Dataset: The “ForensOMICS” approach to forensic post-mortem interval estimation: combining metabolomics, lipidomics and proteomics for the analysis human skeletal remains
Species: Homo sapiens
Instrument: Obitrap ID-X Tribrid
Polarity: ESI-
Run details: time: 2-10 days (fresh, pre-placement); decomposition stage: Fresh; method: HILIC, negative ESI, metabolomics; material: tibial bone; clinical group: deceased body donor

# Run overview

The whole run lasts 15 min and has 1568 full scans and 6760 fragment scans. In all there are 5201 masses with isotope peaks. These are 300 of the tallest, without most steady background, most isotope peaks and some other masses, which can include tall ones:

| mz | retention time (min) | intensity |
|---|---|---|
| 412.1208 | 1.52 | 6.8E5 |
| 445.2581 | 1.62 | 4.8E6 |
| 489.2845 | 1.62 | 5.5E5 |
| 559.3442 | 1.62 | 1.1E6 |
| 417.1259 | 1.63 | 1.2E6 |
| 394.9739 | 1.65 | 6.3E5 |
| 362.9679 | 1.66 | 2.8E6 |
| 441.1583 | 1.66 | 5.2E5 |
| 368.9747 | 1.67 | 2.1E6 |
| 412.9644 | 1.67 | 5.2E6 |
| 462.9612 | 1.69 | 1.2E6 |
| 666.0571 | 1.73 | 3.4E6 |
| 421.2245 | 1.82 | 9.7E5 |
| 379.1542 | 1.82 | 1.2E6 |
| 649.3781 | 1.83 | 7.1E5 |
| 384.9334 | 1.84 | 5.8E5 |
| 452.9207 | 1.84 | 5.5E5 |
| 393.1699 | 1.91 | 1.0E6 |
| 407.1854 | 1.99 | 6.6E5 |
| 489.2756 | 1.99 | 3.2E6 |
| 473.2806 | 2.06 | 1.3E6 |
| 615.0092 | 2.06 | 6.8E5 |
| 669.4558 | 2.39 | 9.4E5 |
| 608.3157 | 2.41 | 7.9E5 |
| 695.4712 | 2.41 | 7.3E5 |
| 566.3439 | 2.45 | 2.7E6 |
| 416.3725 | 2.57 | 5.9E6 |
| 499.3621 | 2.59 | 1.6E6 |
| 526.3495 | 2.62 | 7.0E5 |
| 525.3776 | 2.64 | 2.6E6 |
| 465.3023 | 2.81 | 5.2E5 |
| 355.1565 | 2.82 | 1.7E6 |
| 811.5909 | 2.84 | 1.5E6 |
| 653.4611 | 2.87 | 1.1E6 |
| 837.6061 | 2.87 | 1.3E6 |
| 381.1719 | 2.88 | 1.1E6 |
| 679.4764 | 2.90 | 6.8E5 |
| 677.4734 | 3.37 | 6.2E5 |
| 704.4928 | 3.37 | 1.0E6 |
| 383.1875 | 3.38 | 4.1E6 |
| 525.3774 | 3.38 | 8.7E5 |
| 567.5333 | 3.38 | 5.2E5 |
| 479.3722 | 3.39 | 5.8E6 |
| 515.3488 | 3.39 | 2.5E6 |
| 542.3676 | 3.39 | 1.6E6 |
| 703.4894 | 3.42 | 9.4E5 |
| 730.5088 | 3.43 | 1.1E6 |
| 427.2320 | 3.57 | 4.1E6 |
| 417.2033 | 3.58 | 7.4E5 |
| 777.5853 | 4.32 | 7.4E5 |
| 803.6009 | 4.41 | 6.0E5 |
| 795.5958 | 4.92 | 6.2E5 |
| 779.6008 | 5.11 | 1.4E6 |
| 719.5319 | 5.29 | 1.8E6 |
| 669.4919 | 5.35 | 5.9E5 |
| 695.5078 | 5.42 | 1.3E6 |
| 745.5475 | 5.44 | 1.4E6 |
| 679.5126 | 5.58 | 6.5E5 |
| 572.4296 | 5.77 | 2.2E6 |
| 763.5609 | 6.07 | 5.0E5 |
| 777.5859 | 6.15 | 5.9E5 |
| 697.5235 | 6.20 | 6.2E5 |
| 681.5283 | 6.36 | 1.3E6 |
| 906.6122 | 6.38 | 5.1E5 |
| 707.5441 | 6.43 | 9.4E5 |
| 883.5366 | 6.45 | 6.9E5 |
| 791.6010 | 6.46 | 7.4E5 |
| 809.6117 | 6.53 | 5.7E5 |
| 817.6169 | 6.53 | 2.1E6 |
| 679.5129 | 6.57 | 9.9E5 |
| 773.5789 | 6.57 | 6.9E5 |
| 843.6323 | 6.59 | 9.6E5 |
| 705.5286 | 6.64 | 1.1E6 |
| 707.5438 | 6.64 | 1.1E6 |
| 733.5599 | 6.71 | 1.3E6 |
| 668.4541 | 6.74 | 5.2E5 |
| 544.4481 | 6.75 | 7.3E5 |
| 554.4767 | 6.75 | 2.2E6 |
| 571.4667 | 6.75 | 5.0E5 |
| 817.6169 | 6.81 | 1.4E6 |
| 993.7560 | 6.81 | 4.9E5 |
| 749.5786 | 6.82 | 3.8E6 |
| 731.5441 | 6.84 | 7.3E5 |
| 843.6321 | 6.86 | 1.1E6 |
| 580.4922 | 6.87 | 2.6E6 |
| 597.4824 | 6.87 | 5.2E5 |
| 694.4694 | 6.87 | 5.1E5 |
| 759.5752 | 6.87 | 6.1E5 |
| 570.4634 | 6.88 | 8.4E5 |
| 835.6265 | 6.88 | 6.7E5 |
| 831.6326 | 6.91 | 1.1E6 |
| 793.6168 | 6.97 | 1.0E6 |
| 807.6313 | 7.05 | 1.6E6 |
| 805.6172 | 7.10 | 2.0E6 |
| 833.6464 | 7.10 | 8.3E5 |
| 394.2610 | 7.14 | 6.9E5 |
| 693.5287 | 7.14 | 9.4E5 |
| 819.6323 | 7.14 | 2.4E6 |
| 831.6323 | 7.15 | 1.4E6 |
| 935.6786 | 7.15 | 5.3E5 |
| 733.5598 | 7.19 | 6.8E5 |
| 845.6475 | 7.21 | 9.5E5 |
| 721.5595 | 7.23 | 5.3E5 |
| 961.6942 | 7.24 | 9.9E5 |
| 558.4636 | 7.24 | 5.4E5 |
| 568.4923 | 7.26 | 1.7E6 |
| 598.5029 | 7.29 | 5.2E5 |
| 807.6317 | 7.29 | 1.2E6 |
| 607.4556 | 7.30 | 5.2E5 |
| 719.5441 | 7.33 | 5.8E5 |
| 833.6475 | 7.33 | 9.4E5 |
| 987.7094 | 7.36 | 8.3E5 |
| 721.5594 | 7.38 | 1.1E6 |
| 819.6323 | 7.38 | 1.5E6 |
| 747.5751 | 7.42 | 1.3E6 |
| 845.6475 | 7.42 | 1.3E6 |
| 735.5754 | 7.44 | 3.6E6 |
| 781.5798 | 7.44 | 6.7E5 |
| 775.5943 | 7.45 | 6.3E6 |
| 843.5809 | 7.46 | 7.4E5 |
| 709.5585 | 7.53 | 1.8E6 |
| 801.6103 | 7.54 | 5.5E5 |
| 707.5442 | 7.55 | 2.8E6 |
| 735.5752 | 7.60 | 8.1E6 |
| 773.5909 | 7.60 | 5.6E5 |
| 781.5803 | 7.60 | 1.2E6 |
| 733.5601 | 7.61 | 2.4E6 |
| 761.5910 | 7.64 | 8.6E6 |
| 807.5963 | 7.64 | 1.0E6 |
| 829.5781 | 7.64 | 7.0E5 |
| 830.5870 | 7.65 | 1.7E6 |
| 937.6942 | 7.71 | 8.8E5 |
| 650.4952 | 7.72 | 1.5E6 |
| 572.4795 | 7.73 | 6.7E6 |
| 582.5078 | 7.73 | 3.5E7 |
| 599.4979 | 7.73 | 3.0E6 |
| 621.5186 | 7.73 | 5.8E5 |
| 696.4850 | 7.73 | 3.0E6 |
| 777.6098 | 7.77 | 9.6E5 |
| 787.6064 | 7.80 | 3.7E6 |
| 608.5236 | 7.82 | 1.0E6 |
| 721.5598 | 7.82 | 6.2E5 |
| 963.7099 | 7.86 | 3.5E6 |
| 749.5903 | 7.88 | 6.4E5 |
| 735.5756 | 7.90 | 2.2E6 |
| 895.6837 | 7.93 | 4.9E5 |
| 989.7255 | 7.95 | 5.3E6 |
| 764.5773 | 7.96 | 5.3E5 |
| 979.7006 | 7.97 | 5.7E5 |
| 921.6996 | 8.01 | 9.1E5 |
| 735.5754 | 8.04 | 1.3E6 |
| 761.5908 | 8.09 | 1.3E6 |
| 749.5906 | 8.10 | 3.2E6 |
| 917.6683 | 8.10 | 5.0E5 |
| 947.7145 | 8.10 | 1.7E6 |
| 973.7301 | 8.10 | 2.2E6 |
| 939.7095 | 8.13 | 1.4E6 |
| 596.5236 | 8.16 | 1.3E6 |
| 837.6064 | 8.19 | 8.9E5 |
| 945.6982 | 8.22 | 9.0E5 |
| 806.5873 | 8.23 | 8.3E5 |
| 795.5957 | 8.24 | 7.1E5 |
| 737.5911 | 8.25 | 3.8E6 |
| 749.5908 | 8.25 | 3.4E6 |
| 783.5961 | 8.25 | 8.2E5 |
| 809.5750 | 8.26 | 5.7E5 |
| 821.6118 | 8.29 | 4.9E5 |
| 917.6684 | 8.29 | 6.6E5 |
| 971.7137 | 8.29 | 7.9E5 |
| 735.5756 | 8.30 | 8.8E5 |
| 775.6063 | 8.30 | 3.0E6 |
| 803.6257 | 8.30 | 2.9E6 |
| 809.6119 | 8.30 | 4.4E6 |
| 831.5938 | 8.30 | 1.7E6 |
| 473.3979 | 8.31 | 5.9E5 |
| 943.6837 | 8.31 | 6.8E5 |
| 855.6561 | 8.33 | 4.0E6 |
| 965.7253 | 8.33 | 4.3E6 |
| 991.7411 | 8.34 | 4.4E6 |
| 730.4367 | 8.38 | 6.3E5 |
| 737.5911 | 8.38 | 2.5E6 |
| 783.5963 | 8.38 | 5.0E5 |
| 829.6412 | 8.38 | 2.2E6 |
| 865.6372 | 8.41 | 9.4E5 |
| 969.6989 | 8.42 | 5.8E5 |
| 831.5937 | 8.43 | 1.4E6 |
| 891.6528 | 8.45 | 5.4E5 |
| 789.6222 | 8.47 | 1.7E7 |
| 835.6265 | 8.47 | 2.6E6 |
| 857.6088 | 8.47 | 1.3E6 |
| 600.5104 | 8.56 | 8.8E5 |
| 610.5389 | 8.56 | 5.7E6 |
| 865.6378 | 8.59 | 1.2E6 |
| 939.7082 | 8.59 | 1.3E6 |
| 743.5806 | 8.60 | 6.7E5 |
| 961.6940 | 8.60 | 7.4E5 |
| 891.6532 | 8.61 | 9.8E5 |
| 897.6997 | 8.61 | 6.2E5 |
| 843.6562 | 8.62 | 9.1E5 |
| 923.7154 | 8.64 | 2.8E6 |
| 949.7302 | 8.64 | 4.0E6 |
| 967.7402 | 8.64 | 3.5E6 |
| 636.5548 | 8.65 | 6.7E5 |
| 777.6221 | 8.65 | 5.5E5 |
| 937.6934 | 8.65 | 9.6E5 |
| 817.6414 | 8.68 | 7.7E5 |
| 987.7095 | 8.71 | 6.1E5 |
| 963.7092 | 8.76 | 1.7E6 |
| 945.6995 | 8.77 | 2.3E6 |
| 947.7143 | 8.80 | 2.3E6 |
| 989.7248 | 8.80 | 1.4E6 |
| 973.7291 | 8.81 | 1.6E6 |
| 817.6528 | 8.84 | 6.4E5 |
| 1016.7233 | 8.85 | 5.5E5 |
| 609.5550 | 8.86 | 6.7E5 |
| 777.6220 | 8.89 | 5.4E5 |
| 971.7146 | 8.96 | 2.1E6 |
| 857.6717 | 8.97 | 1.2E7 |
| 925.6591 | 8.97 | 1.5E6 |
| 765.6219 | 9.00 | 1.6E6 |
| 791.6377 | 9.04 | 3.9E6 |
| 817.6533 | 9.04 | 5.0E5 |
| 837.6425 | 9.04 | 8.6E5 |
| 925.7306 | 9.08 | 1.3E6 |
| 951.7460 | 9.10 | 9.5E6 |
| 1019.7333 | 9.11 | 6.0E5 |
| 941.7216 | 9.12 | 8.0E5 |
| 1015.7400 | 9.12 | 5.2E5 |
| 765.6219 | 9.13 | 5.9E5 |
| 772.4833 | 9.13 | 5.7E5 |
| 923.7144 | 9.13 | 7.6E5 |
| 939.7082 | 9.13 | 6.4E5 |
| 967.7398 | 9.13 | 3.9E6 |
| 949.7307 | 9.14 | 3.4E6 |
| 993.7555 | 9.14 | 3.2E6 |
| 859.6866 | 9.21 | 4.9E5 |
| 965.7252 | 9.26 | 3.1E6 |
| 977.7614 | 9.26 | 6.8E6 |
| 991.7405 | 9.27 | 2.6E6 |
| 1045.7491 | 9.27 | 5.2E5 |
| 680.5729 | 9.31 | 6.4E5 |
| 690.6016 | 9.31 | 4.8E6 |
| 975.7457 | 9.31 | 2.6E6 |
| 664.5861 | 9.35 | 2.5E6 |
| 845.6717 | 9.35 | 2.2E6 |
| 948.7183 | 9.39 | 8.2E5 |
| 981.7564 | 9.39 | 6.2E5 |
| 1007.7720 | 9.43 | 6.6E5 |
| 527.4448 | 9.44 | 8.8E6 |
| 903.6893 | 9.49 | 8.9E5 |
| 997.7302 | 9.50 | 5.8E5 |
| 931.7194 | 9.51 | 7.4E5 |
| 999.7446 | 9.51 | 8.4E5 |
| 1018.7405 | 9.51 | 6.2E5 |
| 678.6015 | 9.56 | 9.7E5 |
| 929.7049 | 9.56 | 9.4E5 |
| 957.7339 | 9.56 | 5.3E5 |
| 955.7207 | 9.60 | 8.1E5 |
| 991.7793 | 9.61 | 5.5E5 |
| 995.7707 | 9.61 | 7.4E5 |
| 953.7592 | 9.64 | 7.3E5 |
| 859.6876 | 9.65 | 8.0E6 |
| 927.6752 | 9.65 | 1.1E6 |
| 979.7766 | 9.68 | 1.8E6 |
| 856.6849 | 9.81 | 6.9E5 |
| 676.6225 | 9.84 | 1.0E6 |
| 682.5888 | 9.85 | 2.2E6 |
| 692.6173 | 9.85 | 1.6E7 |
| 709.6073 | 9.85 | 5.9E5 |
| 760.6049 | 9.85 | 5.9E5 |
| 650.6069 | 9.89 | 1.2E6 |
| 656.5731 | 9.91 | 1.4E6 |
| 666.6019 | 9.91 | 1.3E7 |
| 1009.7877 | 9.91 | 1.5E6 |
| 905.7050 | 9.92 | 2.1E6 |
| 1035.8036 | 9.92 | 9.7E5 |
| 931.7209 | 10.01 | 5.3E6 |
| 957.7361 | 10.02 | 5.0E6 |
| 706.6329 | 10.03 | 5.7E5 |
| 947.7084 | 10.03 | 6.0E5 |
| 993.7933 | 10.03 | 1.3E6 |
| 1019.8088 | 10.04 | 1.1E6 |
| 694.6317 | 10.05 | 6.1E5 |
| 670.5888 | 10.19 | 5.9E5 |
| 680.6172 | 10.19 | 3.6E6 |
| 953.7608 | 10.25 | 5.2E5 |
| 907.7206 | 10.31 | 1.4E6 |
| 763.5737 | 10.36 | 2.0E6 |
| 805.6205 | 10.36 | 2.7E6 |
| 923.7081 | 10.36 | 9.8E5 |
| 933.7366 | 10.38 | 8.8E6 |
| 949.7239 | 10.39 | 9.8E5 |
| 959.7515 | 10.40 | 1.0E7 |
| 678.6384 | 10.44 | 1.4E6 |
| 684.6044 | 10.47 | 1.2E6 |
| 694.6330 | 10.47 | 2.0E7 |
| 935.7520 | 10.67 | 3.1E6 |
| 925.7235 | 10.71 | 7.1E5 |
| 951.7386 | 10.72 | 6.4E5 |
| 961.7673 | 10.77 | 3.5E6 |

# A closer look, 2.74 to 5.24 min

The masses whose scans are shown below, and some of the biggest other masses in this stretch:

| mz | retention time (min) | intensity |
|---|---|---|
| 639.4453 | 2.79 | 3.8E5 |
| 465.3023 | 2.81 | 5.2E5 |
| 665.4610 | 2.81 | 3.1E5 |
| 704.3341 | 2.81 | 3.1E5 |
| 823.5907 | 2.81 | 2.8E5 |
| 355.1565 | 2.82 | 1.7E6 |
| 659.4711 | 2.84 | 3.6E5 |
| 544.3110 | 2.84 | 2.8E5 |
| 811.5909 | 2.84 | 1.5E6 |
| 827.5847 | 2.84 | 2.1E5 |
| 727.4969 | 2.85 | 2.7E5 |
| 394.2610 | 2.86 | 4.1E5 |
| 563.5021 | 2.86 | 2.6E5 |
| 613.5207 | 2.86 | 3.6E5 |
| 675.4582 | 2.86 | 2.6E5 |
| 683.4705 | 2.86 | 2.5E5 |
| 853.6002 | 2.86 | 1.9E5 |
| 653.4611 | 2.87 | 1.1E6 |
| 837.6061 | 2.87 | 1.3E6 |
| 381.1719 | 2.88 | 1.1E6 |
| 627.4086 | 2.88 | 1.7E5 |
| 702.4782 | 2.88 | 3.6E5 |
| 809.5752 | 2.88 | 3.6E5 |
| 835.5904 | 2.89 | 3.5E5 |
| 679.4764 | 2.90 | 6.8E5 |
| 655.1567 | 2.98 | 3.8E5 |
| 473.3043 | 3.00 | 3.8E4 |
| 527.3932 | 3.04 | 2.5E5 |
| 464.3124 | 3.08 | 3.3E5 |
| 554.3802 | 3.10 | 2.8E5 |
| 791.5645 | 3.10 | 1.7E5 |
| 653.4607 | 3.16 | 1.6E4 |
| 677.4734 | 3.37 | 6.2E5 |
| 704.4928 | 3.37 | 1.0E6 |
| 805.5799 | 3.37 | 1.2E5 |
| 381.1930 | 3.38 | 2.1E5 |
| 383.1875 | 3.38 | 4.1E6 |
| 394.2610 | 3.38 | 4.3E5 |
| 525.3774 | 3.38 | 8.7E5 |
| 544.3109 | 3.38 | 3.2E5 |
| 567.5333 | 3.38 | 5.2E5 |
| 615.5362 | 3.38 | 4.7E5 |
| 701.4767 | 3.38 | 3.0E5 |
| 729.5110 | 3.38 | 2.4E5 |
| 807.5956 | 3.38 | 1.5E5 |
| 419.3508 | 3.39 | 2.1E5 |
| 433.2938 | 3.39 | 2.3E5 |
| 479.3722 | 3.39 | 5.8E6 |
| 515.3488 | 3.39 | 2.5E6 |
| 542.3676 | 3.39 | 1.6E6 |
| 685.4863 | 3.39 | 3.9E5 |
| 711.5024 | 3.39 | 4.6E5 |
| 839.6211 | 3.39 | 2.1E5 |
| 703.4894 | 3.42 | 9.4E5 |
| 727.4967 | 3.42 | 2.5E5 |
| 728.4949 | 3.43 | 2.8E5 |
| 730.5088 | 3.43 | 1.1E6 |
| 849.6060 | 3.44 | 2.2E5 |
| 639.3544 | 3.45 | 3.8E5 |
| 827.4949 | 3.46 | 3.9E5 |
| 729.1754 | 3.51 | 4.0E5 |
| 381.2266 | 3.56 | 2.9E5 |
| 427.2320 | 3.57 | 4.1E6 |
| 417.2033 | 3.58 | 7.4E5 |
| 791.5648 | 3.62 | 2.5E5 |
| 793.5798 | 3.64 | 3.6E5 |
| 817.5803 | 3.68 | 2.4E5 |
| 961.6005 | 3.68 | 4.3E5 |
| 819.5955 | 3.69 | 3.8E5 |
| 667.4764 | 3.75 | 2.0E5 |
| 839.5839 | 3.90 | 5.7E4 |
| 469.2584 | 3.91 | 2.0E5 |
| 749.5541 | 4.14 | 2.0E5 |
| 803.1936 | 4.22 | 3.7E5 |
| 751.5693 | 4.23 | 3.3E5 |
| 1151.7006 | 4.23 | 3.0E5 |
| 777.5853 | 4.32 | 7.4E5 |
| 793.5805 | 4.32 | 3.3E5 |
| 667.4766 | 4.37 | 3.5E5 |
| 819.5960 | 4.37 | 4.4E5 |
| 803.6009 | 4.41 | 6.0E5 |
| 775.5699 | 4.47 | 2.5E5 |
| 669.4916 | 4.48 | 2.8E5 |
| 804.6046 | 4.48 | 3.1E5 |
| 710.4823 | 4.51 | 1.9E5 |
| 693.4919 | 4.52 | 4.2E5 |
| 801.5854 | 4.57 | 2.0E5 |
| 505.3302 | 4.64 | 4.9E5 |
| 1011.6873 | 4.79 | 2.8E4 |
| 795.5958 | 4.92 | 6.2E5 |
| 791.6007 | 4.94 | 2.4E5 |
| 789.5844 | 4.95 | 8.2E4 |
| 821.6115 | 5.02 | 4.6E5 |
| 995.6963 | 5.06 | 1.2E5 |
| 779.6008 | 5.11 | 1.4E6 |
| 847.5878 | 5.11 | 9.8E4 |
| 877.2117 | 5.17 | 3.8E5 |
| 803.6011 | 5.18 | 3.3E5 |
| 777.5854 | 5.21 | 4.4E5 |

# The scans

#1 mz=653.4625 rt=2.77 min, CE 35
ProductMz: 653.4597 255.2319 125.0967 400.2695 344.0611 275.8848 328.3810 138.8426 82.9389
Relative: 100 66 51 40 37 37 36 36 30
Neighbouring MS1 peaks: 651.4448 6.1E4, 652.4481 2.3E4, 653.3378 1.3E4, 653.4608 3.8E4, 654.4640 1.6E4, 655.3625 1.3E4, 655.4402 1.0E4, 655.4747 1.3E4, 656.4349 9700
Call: The ion is C37H65O9-. This scan alone may not settle the call.

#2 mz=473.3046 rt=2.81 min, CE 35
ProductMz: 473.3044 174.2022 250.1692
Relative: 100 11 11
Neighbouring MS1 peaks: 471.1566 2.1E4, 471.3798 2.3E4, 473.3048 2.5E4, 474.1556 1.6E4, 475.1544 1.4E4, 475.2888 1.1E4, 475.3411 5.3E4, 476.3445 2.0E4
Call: The ion is C32H41O3-. This scan alone may not settle the call.

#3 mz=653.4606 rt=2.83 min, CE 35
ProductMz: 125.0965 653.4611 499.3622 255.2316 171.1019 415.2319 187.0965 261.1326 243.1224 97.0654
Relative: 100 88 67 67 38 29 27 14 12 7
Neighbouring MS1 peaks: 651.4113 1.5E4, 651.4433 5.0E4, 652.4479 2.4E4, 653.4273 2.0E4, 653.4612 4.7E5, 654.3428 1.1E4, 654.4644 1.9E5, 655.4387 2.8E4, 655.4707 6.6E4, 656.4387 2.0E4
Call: Best ion formula, uncertain: C37H65O9-.
Fragment ions: 653.4611 C37H65O9- precursor; 499.3622 C28H51O7- (C9H14O2 lost); 415.2319 C21H35O8-; 261.1326 C12H21O6-; 255.2316 C16H31O2-; 243.1224 C12H19O5-; 187.0965 C9H15O4-; 171.1019 C9H15O3-; 125.0965 C8H13O-; 97.0654 C6H9O-

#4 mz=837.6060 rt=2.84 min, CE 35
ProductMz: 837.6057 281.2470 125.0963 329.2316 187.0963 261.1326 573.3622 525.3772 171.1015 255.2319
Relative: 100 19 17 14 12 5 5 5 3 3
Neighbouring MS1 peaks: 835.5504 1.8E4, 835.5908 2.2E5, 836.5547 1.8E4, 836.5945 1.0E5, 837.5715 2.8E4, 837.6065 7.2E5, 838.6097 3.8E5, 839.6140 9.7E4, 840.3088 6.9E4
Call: Ion C48H85O11-, likely [M-H]- of C48H86O11; structure open. (p = 0.81).
Fragment ions: 837.6057 C48H85O11- precursor; 573.3622 C30H53O10-; 525.3772 C30H53O7-; 329.2316 C18H33O5-; 281.2470 C18H33O2-; 261.1326 C12H21O6-; 255.2319 C16H31O2-; 187.0963 C9H15O4-; 171.1015 C9H15O3-; 125.0963 C8H13O-

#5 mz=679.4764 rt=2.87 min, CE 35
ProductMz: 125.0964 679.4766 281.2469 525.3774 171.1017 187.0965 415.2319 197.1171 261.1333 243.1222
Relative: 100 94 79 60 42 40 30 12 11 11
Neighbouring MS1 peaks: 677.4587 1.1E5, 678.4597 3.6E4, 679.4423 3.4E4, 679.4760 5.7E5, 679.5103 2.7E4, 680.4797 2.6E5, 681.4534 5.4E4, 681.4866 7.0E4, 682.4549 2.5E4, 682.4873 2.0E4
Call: Best ion formula, uncertain: C39H67O9-.
Fragment ions: 679.4766 C39H67O9- precursor; 525.3774 C30H53O7- (C9H14O2 lost); 415.2319 C21H35O8-; 281.2469 C18H33O2-; 261.1333 C12H21O6-; 243.1222 C12H19O5-; 197.1171 C11H17O3-; 187.0965 C9H15O4-; 171.1017 C9H15O3-; 125.0964 C8H13O-

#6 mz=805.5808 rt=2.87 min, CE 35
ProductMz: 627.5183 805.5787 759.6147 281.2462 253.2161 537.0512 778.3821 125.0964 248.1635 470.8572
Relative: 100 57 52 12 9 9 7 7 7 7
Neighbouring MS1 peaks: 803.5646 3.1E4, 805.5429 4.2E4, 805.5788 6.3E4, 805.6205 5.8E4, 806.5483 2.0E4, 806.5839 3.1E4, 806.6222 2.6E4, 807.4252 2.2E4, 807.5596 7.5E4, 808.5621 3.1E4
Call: Best ion formula, uncertain: C47H81O10-. Another ion of the same compound would help confirm this. (p = 0.62) The spectrum may be mixed.
Fragment ions: 805.5787 C47H81O10- precursor; 281.2462 C18H33O2-; 253.2161 C16H29O2-; 125.0964 C8H13O-

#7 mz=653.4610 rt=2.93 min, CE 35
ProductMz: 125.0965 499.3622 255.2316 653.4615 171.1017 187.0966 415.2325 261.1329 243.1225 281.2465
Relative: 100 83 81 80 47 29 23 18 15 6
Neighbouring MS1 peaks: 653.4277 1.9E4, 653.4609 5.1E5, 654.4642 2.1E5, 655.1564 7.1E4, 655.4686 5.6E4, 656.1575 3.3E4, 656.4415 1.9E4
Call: Best ion formula, uncertain: C37H65O9-.
Fragment ions: 653.4615 C37H65O9- precursor; 499.3622 C28H51O7- (C9H14O2 lost); 415.2325 C21H35O8-; 281.2465 C18H33O2-; 261.1329 C12H21O6-; 255.2316 C16H31O2-; 243.1225 C12H19O5-; 187.0966 C9H15O4-; 171.1017 C9H15O3-; 125.0965 C8H13O-

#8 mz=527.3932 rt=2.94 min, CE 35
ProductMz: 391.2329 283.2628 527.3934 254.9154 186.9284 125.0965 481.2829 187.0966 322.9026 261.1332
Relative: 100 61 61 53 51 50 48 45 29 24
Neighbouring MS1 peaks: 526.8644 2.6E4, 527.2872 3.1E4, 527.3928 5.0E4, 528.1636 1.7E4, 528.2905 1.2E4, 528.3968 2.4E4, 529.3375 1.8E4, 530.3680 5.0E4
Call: The ion is C30H55O7-. This scan alone may not settle the call. Some main peaks are unassigned, so the spectrum may be mixed. The spectrum may be mixed.

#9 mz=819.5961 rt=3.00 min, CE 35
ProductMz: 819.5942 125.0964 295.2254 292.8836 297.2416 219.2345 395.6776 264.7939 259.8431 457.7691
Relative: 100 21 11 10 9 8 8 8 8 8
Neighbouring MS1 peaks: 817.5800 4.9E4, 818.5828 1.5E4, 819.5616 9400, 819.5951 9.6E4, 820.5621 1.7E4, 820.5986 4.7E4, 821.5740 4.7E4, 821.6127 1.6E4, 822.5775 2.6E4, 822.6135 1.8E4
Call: The ion is C48H83O10-. This scan alone may not settle the call.

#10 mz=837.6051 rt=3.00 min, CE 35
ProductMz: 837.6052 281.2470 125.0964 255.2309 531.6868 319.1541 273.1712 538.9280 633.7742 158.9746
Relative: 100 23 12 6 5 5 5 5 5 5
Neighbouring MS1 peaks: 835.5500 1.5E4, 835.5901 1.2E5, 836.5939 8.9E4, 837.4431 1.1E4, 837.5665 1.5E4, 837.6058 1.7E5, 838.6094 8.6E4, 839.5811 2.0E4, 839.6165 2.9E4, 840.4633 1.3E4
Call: Ion C48H85O11-, likely [M-H]- of C48H86O11; structure open. This scan alone may not settle the call. (p = 0.76).
Fragment ions: 837.6052 C48H85O11- precursor; 319.1541 C18H23O5-; 281.2470 C18H33O2-; 273.1712 C14H25O5-; 255.2309 C16H31O2-; 125.0964 C8H13O-

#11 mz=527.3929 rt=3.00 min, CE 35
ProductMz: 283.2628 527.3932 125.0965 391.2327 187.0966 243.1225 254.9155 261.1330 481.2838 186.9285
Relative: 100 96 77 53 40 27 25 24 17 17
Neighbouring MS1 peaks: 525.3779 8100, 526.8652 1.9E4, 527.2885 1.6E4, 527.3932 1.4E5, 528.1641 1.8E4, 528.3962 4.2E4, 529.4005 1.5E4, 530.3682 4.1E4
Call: Best ion formula, uncertain: C30H55O7-.
Fragment ions: 527.3932 C30H55O7- precursor; 283.2628 C18H35O2-; 261.1330 C12H21O6-; 243.1225 C12H19O5-; 187.0966 C9H15O4-; 125.0965 C8H13O-

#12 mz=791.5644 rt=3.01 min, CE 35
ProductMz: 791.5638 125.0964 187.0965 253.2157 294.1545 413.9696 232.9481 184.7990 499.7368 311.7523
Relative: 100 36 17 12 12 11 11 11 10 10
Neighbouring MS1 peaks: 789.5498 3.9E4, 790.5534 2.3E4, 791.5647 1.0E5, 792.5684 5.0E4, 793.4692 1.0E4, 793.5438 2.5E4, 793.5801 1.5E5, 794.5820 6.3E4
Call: The ion is C46H79O10-. This scan alone may not settle the call.

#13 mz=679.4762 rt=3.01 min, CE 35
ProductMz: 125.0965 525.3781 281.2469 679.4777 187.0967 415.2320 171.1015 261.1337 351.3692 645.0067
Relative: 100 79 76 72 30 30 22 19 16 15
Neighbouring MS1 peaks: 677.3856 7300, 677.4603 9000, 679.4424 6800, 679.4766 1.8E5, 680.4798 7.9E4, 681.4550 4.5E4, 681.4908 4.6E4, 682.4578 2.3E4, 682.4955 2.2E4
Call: Best ion formula, uncertain: C39H67O9-.
Fragment ions: 679.4777 C39H67O9- precursor; 525.3781 C30H53O7- (C9H14O2 lost); 415.2320 C21H35O8-; 281.2469 C18H33O2-; 261.1337 C12H21O6-; 187.0967 C9H15O4-; 171.1015 C9H15O3-; 125.0965 C8H13O-

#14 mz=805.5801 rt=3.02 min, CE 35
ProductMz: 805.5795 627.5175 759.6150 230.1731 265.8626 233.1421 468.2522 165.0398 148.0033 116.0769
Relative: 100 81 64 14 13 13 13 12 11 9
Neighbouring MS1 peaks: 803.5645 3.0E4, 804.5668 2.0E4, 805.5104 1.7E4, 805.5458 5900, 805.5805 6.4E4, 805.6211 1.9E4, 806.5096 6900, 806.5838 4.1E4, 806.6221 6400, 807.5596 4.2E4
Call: Best ion formula, uncertain: C47H81O10-. Another ion of the same compound would help confirm this.

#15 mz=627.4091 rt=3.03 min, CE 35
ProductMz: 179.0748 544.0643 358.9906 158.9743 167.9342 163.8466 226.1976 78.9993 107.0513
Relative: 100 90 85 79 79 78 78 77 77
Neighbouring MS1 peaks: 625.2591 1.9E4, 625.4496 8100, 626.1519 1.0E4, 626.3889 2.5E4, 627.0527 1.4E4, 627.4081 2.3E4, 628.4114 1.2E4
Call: The ion is C34H59O10-. This scan alone may not settle the call. Some main peaks are unassigned, so the spectrum may be mixed.

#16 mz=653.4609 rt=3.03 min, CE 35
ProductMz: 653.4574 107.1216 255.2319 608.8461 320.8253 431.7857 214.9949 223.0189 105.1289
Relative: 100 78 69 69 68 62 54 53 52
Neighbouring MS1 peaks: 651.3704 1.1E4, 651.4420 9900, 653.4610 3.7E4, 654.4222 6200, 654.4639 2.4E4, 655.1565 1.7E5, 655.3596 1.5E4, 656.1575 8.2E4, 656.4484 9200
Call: The ion is C37H65O9-. This scan alone may not settle the call. Some main peaks are unassigned, so the spectrum may be mixed.

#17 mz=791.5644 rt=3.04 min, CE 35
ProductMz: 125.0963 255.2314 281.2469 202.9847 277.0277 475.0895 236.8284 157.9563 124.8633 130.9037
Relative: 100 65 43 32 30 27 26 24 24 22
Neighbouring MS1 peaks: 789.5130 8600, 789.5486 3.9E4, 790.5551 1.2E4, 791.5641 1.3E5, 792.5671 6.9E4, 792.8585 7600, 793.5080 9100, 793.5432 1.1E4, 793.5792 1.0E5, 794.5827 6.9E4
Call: The ion is C46H79O10-. This scan alone may not settle the call.

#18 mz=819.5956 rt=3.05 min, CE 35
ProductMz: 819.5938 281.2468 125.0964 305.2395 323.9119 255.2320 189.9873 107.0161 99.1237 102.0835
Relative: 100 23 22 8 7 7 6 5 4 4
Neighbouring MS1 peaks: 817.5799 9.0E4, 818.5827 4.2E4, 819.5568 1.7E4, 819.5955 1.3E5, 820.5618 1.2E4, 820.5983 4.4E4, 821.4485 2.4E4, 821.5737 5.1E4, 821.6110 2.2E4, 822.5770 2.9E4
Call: Best ion formula, uncertain: C48H83O10-.
Fragment ions: 819.5938 C48H83O10- precursor; 281.2468 C18H33O2-; 255.2320 C16H31O2-; 125.0964 C8H13O-

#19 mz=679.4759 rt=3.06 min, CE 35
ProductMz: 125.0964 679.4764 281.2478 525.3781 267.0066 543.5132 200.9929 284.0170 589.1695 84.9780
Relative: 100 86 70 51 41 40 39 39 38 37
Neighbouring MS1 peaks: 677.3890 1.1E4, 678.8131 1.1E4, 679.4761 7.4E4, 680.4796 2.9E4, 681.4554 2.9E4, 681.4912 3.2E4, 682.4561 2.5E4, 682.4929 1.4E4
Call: Best ion formula, uncertain: C39H67O9-.
Fragment ions: 679.4764 C39H67O9- precursor; 525.3781 C30H53O7- (C9H14O2 lost); 281.2478 C18H33O2-; 125.0964 C8H13O-

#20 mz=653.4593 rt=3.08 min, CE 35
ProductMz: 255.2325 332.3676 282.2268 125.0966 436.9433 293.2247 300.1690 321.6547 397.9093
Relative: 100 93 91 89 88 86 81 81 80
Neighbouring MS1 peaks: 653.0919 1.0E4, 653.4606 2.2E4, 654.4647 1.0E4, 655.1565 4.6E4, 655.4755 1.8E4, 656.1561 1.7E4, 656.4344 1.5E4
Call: The ion is C37H65O9-. This scan alone may not settle the call. Some main peaks are unassigned, so the spectrum may be mixed.

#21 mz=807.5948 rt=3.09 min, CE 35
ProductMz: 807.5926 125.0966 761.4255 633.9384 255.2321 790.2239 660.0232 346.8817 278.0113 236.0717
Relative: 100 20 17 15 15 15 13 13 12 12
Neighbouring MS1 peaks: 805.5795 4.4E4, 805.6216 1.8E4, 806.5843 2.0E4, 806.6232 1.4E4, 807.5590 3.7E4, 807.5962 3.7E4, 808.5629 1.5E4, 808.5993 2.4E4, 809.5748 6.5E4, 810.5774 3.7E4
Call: Best ion formula, uncertain: C47H83O10-. This scan alone may not settle the call. Some main peaks are unassigned, so the spectrum may be mixed.

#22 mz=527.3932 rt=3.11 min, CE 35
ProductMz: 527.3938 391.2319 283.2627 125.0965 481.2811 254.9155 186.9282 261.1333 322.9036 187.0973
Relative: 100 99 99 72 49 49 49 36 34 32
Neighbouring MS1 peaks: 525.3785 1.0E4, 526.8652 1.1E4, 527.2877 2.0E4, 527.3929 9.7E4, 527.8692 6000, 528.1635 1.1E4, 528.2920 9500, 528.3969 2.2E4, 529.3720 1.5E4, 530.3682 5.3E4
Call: The ion is C30H55O7-.

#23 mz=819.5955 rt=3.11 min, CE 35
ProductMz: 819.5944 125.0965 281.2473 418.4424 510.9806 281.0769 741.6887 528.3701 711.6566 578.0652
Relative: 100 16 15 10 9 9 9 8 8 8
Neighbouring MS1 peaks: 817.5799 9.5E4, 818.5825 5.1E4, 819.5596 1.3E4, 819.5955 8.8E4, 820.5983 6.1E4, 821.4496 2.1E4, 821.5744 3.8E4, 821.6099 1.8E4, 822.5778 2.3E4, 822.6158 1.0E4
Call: The ion is C48H83O10-. This scan alone may not settle the call.

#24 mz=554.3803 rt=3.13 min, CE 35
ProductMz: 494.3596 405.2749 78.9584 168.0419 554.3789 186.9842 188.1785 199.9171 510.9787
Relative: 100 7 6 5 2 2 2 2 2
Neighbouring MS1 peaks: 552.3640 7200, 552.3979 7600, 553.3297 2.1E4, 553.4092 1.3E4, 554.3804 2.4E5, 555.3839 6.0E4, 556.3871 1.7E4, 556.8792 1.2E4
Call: Tentatively the lipid LPC O-18:0 (C26H56NO6P, [M+HCOO]-). (p = 0.61).
Fragment ions: 554.3789 C27H57NO8P- precursor; 494.3596 C25H53NO6P- (C2H4O2 lost); 405.2749 C21H42O5P- (C6H15NO3 lost); 168.0419 C4H11NO4P-; 78.9584 O3P-

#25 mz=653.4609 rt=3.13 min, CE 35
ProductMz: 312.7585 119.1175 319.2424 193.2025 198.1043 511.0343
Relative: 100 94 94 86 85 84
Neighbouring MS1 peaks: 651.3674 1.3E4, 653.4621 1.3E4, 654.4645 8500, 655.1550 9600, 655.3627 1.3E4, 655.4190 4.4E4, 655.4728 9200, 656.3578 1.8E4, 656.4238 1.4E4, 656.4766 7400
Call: The ion is C37H65O9-. This scan alone may not settle the call. Some main peaks are unassigned, so the spectrum may be mixed.

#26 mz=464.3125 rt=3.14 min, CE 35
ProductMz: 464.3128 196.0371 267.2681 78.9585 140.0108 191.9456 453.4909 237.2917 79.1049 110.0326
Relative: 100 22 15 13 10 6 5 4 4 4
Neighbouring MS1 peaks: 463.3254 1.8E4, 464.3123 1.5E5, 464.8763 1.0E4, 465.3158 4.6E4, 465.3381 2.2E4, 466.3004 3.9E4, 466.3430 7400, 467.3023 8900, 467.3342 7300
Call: Best ion formula, uncertain: C23H47NO6P-. This scan alone may not settle the call. (p = 0.71).
Fragment ions: 464.3128 C23H47NO6P- precursor; 267.2681 C18H35O- (C5H12NO5P lost); 196.0371 C5H11NO5P-; 140.0108 C2H7NO4P-; 78.9585 O3P-

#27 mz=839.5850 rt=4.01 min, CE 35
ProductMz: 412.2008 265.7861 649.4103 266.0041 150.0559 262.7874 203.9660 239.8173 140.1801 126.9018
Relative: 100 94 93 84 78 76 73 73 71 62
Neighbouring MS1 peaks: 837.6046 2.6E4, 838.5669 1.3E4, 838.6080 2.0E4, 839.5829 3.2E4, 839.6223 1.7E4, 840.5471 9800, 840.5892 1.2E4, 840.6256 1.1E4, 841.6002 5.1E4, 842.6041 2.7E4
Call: Best ion formula, uncertain: C47H83O12-. Another ion of the same compound would help confirm this. Some main peaks are unassigned, so the spectrum may be mixed.

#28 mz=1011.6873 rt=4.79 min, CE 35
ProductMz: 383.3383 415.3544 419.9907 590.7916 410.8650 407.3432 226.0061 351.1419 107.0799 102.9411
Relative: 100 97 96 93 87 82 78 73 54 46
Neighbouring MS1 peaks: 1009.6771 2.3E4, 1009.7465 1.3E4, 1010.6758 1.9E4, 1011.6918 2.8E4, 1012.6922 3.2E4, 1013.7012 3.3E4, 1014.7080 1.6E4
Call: Best ion formula, uncertain: C56H100O13P-. Some main peaks are unassigned, so the spectrum may be mixed.

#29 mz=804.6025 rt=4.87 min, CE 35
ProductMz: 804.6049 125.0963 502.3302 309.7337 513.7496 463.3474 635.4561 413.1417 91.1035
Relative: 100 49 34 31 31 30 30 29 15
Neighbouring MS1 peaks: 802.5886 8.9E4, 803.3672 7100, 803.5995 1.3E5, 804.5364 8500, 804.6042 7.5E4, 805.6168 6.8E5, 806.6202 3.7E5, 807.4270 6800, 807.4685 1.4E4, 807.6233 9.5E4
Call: The ion is C48H83O9-. What was isolated is the M+1 isotope of that ion.

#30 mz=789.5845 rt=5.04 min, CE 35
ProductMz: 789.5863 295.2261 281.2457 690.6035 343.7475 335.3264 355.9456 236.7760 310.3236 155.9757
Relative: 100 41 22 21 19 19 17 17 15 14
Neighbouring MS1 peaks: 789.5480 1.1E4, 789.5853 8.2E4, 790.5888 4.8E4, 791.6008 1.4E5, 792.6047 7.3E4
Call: Best ion formula, uncertain: C47H81O9-. This scan alone may not settle the call.

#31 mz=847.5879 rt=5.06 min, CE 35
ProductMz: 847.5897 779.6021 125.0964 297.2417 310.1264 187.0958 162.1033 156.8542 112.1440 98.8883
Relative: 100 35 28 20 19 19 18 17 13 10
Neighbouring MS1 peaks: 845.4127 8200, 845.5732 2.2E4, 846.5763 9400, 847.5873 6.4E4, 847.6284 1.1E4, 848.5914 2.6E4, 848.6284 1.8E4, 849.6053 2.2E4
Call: Best ion formula, uncertain: C47H84NaO11-. Another ion of the same compound would help confirm this. (p = 0.77).
Fragment ions: 847.5897 C47H84NaO11- precursor; 125.0964 C8H13O-

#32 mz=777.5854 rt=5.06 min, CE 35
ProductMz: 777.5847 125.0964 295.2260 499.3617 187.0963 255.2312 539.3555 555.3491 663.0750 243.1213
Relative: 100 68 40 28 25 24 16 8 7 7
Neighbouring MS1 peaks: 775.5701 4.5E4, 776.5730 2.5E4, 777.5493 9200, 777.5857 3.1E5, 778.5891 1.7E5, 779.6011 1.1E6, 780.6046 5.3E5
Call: Best ion formula, uncertain: C46H81O9-.
Fragment ions: 777.5847 C46H81O9- precursor; 555.3491 C30H51O9-; 539.3555 C30H51O8-; 499.3617 C28H51O7-; 295.2260 C18H31O3-; 255.2312 C16H31O2-; 243.1213 C12H19O5-; 187.0963 C9H15O4-; 125.0964 C8H13O-

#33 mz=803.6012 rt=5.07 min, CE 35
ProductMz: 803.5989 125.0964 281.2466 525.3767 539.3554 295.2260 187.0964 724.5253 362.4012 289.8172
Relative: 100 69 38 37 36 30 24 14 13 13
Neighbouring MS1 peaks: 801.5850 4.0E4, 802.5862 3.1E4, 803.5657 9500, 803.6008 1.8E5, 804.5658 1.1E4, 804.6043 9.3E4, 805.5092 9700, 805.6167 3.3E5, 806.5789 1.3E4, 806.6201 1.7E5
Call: Best ion formula, uncertain: C48H83O9-.
Fragment ions: 803.5989 C48H83O9- precursor; 539.3554 C30H51O8-; 525.3767 C30H53O7-; 295.2260 C18H31O3-; 281.2466 C18H33O2-; 187.0964 C9H15O4-; 125.0964 C8H13O-

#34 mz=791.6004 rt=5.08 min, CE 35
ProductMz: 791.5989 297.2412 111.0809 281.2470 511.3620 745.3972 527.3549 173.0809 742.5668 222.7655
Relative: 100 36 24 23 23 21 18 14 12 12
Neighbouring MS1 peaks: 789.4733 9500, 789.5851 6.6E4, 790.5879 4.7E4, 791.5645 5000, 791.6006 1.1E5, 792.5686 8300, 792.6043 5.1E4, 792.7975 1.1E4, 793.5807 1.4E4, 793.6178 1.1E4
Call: Best ion formula, uncertain: C47H83O9-. This scan alone may not settle the call. (p = 0.76).
Fragment ions: 791.5989 C47H83O9- precursor; 527.3549 C29H51O8-; 511.3620 C29H51O7-; 297.2412 C18H33O3-; 281.2470 C18H33O2-; 173.0809 C8H13O4-; 111.0809 C7H11O-

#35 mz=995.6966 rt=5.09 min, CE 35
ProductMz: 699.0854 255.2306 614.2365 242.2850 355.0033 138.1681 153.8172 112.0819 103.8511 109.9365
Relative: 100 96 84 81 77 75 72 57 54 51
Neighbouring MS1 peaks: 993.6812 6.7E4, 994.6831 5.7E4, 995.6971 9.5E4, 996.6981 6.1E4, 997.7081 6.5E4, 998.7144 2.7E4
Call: Best ion formula, uncertain: C56H100O12P-. Some main peaks are unassigned, so the spectrum may be mixed.

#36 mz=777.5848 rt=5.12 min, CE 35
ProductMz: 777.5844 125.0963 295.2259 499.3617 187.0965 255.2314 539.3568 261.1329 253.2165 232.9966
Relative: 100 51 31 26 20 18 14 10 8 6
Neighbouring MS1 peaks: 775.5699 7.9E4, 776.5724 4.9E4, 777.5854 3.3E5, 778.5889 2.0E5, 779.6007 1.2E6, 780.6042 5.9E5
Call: Best ion formula, uncertain: C46H81O9-.
Fragment ions: 777.5844 C46H81O9- precursor; 539.3568 C30H51O8-; 499.3617 C28H51O7-; 295.2259 C18H31O3-; 261.1329 C12H21O6-; 255.2314 C16H31O2-; 253.2165 C16H29O2-; 187.0965 C9H15O4-; 125.0963 C8H13O-

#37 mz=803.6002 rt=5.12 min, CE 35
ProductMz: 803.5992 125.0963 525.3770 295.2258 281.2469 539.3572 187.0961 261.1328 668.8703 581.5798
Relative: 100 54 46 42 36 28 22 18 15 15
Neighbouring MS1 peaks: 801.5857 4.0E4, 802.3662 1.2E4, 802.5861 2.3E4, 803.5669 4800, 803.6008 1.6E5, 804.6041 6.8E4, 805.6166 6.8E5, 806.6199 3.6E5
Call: Best ion formula, uncertain: C48H83O9-.
Fragment ions: 803.5992 C48H83O9- precursor; 581.5798 C38H77O3-; 539.3572 C30H51O8-; 525.3770 C30H53O7-; 295.2258 C18H31O3-; 281.2469 C18H33O2-; 261.1328 C12H21O6-; 187.0961 C9H15O4-; 125.0963 C8H13O-

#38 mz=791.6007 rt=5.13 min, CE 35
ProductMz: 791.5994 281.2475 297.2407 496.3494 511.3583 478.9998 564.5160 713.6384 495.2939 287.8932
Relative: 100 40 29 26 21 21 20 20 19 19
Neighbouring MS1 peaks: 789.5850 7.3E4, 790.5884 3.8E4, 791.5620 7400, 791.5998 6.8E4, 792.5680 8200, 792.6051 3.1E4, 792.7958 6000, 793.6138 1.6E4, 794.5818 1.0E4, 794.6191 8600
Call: Best ion formula, uncertain: C47H83O9-. This scan alone may not settle the call.

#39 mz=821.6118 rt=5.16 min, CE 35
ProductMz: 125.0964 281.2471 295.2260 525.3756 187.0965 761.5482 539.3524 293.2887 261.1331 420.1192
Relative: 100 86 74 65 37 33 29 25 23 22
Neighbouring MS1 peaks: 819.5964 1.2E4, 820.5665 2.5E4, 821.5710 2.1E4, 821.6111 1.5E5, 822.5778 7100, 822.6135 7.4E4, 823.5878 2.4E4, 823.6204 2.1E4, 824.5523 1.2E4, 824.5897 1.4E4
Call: Best ion formula, uncertain: C48H85O10-.
Fragment ions: 761.5482 C45H77O9- (C3H8O lost); 539.3524 C30H51O8-; 525.3756 C30H53O7-; 295.2260 C18H31O3-; 281.2471 C18H33O2-; 261.1331 C12H21O6-; 187.0965 C9H15O4-; 125.0964 C8H13O-

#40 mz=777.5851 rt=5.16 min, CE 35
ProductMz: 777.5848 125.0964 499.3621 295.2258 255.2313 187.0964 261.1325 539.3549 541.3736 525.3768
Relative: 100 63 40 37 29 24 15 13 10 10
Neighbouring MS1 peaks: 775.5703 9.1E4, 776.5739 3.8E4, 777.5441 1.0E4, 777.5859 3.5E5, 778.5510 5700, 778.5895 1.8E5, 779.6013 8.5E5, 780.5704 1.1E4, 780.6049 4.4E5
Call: Best ion formula, uncertain: C46H81O9-.
Fragment ions: 777.5848 C46H81O9- precursor; 541.3736 C30H53O8-; 539.3549 C30H51O8-; 525.3768 C30H53O7-; 499.3621 C28H51O7-; 295.2258 C18H31O3-; 261.1325 C12H21O6-; 255.2313 C16H31O2-; 187.0964 C9H15O4-; 125.0964 C8H13O-

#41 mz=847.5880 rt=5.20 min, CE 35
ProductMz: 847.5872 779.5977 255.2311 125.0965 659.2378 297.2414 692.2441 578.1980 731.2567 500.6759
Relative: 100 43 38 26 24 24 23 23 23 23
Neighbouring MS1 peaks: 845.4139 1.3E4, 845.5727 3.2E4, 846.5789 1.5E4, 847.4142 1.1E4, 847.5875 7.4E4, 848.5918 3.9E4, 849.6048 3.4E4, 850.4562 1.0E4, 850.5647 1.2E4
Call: Best ion formula, uncertain: C47H84NaO11-. Another ion of the same compound would help confirm this.

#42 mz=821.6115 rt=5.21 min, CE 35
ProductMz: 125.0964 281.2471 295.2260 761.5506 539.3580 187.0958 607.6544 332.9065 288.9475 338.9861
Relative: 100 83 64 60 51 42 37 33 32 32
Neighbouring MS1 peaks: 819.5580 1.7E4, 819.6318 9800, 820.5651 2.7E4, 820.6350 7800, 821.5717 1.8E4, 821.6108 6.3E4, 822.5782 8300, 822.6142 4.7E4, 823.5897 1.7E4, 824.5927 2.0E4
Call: Best ion formula, uncertain: C48H85O10-.
Fragment ions: 761.5506 C45H77O9- (C3H8O lost); 539.3580 C30H51O8-; 295.2260 C18H31O3-; 281.2471 C18H33O2-; 187.0958 C9H15O4-; 125.0964 C8H13O-

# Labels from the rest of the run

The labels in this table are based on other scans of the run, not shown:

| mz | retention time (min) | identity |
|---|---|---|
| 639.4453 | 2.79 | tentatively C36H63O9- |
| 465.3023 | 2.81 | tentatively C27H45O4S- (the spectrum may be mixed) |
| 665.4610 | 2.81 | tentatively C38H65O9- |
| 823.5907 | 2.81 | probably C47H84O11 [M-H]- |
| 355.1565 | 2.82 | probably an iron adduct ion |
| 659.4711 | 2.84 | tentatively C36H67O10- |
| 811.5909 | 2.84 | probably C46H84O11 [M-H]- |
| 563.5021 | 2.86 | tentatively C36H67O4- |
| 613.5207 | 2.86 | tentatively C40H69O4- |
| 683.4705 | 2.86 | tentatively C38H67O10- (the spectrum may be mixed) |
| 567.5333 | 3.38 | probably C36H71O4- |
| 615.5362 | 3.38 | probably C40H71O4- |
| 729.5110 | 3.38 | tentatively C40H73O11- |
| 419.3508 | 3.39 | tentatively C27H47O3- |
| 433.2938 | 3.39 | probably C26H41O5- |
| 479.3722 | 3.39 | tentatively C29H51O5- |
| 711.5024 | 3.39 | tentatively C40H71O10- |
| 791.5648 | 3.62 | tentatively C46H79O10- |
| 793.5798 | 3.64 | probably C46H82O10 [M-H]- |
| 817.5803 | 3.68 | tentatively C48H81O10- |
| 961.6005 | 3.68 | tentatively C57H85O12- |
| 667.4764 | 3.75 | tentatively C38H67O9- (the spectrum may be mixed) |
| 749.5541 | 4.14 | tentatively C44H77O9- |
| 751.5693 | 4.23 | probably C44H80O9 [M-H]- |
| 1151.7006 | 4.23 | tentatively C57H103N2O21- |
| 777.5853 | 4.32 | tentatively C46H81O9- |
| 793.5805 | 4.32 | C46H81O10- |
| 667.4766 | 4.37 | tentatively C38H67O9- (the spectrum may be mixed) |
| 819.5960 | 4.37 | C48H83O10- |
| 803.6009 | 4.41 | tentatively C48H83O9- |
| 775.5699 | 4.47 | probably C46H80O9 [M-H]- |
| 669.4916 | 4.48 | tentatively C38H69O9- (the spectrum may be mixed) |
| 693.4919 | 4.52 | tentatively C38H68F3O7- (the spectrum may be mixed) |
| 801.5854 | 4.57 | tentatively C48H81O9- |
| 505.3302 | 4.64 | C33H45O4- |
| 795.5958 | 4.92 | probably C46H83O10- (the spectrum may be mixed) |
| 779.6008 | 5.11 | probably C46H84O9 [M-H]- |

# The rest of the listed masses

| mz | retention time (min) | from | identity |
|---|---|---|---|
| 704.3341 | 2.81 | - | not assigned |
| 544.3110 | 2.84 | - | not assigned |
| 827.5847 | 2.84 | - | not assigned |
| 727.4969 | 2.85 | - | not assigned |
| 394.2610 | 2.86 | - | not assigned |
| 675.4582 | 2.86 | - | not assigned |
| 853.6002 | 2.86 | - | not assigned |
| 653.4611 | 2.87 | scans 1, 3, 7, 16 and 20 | probably C37H65O9- |
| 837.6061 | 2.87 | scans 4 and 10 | probably C48H86O11 [M-H]- |
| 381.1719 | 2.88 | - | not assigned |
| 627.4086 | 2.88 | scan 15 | probably C34H59O10- (the spectrum may be mixed) |
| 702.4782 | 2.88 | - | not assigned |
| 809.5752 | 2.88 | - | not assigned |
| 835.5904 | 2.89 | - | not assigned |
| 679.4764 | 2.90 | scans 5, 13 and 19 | tentatively C39H67O9- |
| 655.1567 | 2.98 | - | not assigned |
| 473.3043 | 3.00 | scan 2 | probably C32H41O3- |
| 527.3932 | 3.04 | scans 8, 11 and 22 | probably C30H55O7- (the spectrum may be mixed) |
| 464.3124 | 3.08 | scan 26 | tentatively C23H47NO6P- |
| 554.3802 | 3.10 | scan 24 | tentatively LPC O-18:0, C26H56NO6P [M+HCOO]- |
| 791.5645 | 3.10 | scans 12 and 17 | probably C46H79O10- |
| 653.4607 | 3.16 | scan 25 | probably C37H65O9- (the spectrum may be mixed) |
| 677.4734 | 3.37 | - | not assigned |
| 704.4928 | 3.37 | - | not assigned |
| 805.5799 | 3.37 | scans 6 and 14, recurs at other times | tentatively C47H81O10- (the spectrum may be mixed) (perhaps background, or a peak's tail) |
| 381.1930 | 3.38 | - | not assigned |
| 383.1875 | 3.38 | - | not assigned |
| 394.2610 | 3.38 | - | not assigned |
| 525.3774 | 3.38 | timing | probably [M+HCOO]- of the molecule that gives 479.3722 (tentatively C29H52O5) |
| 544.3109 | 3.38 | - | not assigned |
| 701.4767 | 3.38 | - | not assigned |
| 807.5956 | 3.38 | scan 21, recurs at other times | tentatively C47H83O10- (the spectrum may be mixed) (perhaps background, or a peak's tail) |
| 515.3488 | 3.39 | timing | probably [M+Cl]- of the molecule that gives 479.3722 (tentatively C29H52O5) |
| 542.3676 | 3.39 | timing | probably [M+NO3]- of the molecule that gives 479.3722 (tentatively C29H52O5) |
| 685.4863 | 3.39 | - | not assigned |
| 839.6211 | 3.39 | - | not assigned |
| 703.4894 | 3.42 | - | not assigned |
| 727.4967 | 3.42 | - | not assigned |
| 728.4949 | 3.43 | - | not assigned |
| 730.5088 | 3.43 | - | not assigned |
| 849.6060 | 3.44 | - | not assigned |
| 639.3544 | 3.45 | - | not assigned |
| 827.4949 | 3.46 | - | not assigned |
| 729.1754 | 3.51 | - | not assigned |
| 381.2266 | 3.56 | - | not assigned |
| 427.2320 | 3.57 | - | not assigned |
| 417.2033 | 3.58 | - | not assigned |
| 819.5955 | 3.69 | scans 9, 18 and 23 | probably C48H83O10- |
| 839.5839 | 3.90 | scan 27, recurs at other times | tentatively C47H83O12- (the spectrum may be mixed) (perhaps background, or a peak's tail) |
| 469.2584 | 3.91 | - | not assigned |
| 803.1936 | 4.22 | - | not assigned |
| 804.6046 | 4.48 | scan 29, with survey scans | probably an isotope peak of 803.6009 |
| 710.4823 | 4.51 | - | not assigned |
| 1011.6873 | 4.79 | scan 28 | tentatively C56H100O13P- (the spectrum may be mixed) |
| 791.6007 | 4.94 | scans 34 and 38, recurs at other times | tentatively C47H83O9- (perhaps background, or a peak's tail) |
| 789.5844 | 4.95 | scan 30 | tentatively C47H81O9- |
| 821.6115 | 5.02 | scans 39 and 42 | tentatively C48H85O10- |
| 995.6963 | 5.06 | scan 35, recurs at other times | tentatively C56H100O12P- (the spectrum may be mixed) (perhaps background, or a peak's tail) |
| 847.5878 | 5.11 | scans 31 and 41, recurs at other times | tentatively C47H84NaO11- (perhaps background, or a peak's tail) |
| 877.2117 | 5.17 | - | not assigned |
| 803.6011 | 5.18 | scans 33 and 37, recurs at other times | tentatively C48H83O9- (perhaps background, or a peak's tail) |
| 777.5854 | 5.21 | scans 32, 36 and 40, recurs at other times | tentatively C46H81O9- (perhaps background, or a peak's tail) |

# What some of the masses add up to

- At 3.39 min, 4 masses probably come from one molecule, C29H52O5: 479.3722 [M-H]-, 525.3774 [M+HCOO]-, 515.3488 [M+Cl]- and 542.3676 [M+NO3]-.